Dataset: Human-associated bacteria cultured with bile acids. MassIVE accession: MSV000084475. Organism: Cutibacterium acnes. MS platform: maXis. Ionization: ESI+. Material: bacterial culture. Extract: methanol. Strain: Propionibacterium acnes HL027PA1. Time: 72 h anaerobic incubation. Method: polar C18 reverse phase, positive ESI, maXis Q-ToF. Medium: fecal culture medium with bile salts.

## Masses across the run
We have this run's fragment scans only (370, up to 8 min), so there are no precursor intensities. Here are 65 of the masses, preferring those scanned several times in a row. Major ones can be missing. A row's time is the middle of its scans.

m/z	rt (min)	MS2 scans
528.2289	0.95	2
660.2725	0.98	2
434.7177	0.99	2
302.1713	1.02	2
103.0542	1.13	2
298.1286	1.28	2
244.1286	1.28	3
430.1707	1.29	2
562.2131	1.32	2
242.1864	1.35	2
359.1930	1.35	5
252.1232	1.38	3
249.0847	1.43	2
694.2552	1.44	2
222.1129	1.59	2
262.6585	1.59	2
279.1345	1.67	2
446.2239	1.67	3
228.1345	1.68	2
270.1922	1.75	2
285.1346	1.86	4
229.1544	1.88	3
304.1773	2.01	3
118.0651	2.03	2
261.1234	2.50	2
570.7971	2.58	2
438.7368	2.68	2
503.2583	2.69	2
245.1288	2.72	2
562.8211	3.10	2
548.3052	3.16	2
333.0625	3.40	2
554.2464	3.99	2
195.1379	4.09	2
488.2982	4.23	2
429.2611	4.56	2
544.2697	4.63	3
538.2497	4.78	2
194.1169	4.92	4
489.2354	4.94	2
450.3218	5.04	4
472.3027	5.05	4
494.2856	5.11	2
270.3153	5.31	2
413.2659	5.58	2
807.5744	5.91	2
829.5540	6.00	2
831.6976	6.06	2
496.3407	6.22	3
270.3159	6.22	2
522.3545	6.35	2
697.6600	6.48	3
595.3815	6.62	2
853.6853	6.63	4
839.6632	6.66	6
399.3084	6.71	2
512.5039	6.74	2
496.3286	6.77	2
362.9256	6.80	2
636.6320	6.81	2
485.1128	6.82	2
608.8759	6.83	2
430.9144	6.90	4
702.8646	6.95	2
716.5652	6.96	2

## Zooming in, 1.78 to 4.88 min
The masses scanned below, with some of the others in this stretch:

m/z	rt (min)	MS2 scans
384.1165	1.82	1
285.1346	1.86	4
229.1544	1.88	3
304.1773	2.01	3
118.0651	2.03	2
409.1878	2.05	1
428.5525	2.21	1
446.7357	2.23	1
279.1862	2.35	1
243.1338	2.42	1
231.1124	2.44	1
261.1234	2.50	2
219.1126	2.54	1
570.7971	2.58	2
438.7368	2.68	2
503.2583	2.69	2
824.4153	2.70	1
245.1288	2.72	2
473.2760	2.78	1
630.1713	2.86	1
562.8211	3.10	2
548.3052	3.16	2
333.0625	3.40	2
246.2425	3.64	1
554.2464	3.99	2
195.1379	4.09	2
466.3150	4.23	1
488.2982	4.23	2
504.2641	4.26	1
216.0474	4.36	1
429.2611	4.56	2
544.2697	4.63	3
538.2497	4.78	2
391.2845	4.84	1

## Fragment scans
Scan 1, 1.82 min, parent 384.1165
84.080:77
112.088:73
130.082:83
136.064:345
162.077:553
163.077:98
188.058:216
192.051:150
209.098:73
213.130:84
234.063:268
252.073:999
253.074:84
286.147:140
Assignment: Level 3: C14H17N5O8 | [M+H]+ | S-N6-succinyladenosine or isomer | c1(NC(CC(=O)O)C(=O)O)ncnc2c1ncn2C1OC(CO)C(O)C1O.
Assigned peaks:
  252.073 C9H10N5O4+
  234.063 C9H8N5O3+
  188.058 C8H6N5O+
  162.077 C7H8N5+
  136.064 C7H8N2O+•

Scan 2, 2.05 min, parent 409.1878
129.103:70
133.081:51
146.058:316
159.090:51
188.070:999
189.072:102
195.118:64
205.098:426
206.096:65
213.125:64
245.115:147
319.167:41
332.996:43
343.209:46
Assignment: The ion is C22H25N4O4+. (p = 1.00).
Assigned peaks:
  245.115 C13H15N3O2+•
  206.096 C15H12N+
  205.098 C11H13N2O2+
  195.118 C15H15+
  188.070 C11H10NO2+

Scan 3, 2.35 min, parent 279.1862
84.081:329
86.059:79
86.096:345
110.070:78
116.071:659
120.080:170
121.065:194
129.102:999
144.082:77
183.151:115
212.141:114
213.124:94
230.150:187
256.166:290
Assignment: Fragments with one fitting formula: 116.071 C5H10NO2+, 86.096 C5H12N+, 84.081 C5H10N+. Possible markers: 86.096 (leucine or isoleucine immonium), 84.081 (lysine or pipecolate immonium). No confident formula. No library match.

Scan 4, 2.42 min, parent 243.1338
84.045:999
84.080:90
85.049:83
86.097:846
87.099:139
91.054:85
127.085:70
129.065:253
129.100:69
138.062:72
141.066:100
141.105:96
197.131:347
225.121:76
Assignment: Likely formula C11H18N2O4 ([M+H]+, ion C11H19N2O4+). (p = 0.92). Class: Carboxylic acids and derivatives.
Assigned peaks:
  141.066 C6H9N2O2+
  91.054 C7H7+
  86.097 C5H12N+
  84.045 C4H6NO+
Ranked candidates for C11H18N2O4 [M+H]+:
  Pyroglutamylleucine, CC(C)CC(NC(=O)C1CCC(=O)N1)C(=O)O (0.15)
  PyroglutamylIsoleucine, CCC(C)C(NC(=O)C1CCC(=O)N1)C(=O)O (0.06)
  not listed (0.79)

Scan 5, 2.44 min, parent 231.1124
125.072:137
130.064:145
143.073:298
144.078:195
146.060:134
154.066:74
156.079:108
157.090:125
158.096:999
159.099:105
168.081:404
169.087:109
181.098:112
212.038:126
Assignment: C13H14N2O2, [M+H]+: Tetrahydroharman-3-carboxylic acid or an isomer (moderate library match). c1ccc2c3c([nH]c2c1)C(C)NC(C(=O)O)C3.
Assigned peaks:
  168.081 C12H10N+ loss of CH5NO2
  158.096 C11H12N+ loss of C2H3NO2
  146.060 C9H8NO+ loss of C4H7NO
  143.073 C10H9N+•
  130.064 C9H8N+

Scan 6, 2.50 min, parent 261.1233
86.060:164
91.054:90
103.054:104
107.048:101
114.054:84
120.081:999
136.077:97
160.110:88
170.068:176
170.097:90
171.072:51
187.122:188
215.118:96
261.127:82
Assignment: Likely formula C14H16N2O3 ([M+H]+, ion C14H17N2O3+). (p = 0.96).
Assigned peaks:
  215.118 C13H15N2O+ loss of CH2O2
  187.122 C12H15N2+ loss of C2H2O3
  170.097 C12H12N+ loss of C2H5NO3
  170.068 C7H10N2O3+•
  136.077 C8H10NO+
  120.081 C8H10N+
  114.054 C5H8NO2+
  107.048 C7H7O+
  103.054 C8H7+
  91.054 C7H7+
  86.060 C4H8NO+
Ranked candidates for C14H16N2O3 [M+H]+:
  cyclo(Phe-4-Hyp), O=C1C(Cc2ccccc2)N=C(O)C2CC(O)CN12 (0.49)
  cyclo(-L-Phe-D-6-Hyp), O=C1C(Cc2ccccc2)N=C(O)C2(O)CCCN12 (0.16)
  3S-hydroxylcyclo(S-Pro-S-Phe), O=C1NC(Cc2ccccc2)C(=O)N2C(O)CCC12 (0.04)
  O=C1NC(Cc2ccccc2)C(=O)N2CCC(O)C12 (0.03)
  not listed (0.28)

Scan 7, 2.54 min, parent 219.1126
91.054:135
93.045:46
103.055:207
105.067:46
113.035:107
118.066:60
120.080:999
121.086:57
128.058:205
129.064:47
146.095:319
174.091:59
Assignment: Likely formula C12H14N2O2 ([M+H]+, ion C12H15N2O2+). (p = 0.96).
Assigned peaks:
  174.091 C11H12NO+ loss of CH3NO
  120.080 C8H10N+ loss of C4H5NO2
  118.066 C8H8N+
  113.035 C4H5N2O2+
  105.067 C3H9N2O2+
  93.045 C5H5N2+
  91.054 C7H7+
Ranked candidates for C12H14N2O2 [M+H]+:
  Cyclo(L-Phe-Ala), CC1NC(=O)C(Cc2ccccc2)NC1=O (0.45)
  not listed (0.55)

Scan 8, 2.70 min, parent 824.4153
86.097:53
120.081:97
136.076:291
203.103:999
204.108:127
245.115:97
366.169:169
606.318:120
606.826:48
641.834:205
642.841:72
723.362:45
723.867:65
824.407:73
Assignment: Fragments with one fitting formula: 120.081 C8H10N+, 86.097 C5H12N+. No confident formula. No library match.

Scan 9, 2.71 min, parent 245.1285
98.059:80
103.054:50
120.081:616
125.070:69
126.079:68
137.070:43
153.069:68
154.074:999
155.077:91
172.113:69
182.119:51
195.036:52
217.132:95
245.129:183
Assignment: The ion is C14H17N2O2+. (p = 1.00).
Assigned peaks:
  245.129 C14H17N2O2+ (precursor)
  172.113 C12H14N+ loss of C2H3NO2
  154.074 C7H10N2O2+•
  137.070 C7H9N2O+
  125.070 C6H9N2O+
  120.081 C8H10N+
  103.054 C8H7+
  98.059 C5H8NO+

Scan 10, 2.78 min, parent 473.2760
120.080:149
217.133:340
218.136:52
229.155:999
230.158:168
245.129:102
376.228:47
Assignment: Likely formula C25H36N4O5 ([M+H]+, ion C25H37N4O5+). (p = 0.98). Class: Polypeptides.
Assigned peaks:
  245.129 C14H17N2O2+
  229.155 C11H21N2O3+
  217.133 C13H17N2O+
  120.080 C8H10N+
Ranked candidates for C25H36N4O5 [M+H]+:
  CCC(C)C(NC(=O)C1CCCN1C(=O)C(Cc1ccccc1)NC(=O)C1CCCN1)C(=O)O (in silico) (0.19)
  CC(C)CC(NC(=O)C1CCCN1C(=O)C(Cc1ccccc1)NC(=O)C1CCCN1)C(=O)O (in silico) (0.03)
  not listed (0.78)

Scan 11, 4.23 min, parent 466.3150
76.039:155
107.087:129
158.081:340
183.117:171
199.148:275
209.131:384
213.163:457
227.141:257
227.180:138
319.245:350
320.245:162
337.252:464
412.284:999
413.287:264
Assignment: Formula C26H43NO6, ion [M+H]+. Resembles glycocholic acid (CC(CCC(=O)NCC(=O)O)C1CCC2C3C(O)CC4CC(O)CCC4(C)C3CC(O)C12C) but not peak for peak; possibly an isomer.
Assigned peaks:
  412.284 C26H38NO3+ loss of 3 H2O
  337.252 C24H33O+
  227.180 C17H23+
  213.163 C16H21+
  199.148 C15H19+
  183.117 C14H15+
  158.081 C7H12NO3+
  76.039 C2H6NO2+

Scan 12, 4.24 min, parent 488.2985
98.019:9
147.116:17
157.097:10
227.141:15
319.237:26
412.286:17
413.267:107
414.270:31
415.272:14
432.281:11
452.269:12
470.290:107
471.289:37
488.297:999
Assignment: Appears at about the same time as scan 11, and together they fit one molecule, C26H43NO6, as [M+H]+ there and [M+Na]+ here. Likely glycocholic acid, CC(CCC(=O)NCC(=O)O)C1CCC2C3C(O)CC4CC(O)CCC4(C)C3CC(O)C12C or a close isomer (C26H43NO6, [M+Na]+). (p = 0.76).
Assigned peaks:
  488.297 C26H43NNaO6+ (precursor)
  470.290 C26H41NNaO5+ loss of H2O
  412.286 C26H38NO3+
  227.141 C14H20NaO+
  147.116 C11H15+
Ranked candidates for C26H43NO6 [M+Na]+:
  glycocholic acid, CC(CCC(=O)NCC(=O)O)C1CCC2C3C(O)CC4CC(O)CCC4(C)C3CC(O)C12C (0.36)
  CC(CCC(=O)NCC(=O)O)C1CCC2C3CC(O)C4CC(O)CCC4(C)C3CC(O)C12C (0.11)
  CC(CCC(=O)NCC(=O)O)C1CCC2C3(O)CCC4CC(O)CCC4(C)C3CC(O)C12C (0.05)
  not listed (0.48)

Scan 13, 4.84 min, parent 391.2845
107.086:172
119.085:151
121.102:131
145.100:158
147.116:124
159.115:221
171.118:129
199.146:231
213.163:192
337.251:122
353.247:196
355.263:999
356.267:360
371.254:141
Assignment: Likely formula C24H40O5 ([M+H-H2O]+, ion C24H39O4+). (p = 0.94). Class: Steroids and steroid derivatives.
Assigned peaks:
  355.263 C24H35O2+ loss of 2 H2O
  337.251 C24H33O+ loss of 3 H2O
  213.163 C16H21+
  121.102 C9H13+
  119.085 C9H11+
  107.086 C8H11+
Ranked candidates:
  3alpha,12alpha-Dihydroxy-5beta-chol-8-en-24-oic Acid, CC(CCC(=O)O)C1CCC2C3=C(CC(O)C21C)C1(C)CCC(O)CC1CC3 as [M+H]+ (0.16)
  cholic acid, CC(CCC(=O)O)C1CCC2C3C(O)CC4CC(O)CCC4(C)C3CC(O)C12C as [M+H-H2O]+ (0.10)
  avicholic acid, CC(CCC(=O)O)C1C(O)CC2C3C(O)CC4CC(O)CCC4(C)C3CCC21C as [M+H-H2O]+ (0.03)
  not listed (0.71)

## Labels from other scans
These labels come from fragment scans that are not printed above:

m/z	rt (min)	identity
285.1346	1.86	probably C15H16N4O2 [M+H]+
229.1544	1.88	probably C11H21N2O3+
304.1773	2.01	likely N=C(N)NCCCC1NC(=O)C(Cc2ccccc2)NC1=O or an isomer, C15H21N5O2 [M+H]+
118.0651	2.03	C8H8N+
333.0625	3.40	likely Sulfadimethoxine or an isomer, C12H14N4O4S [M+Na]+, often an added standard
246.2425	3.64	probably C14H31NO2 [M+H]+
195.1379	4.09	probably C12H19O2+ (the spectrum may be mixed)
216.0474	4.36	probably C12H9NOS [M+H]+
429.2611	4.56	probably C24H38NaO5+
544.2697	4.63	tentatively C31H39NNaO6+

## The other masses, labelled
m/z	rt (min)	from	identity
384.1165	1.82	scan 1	tentatively S-N6-succinyladenosine or an isomer, C14H17N5O8 [M+H]+
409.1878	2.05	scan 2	C22H25N4O4+
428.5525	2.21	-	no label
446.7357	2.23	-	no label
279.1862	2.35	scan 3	no label
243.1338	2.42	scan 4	probably C11H18N2O4 [M+H]+
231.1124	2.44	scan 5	tentatively Tetrahydroharman-3-carboxylic acid or an isomer, C13H14N2O2 [M+H]+
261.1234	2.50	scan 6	probably C14H16N2O3 [M+H]+
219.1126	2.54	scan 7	probably C12H14N2O2 [M+H]+
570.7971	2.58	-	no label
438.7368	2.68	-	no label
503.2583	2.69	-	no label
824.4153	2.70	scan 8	no label
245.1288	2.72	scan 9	C14H17N2O2+
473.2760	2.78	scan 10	probably C25H36N4O5 [M+H]+
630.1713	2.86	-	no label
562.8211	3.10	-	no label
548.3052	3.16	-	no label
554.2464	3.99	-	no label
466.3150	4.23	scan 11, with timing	probably [M+H]+ of the molecule that gives 488.2982 (likely glycocholic acid or an isomer)
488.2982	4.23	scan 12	likely glycocholic acid or an isomer, C26H43NO6 [M+Na]+
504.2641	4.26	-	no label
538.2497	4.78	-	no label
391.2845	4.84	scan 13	probably C24H40O5 [M+H-H2O]+

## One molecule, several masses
- At 4.23 min, 2 masses probably come from one molecule, likely glycocholic acid or an isomer (C26H43NO6): 488.2982 [M+Na]+ and 466.3150 [M+H]+.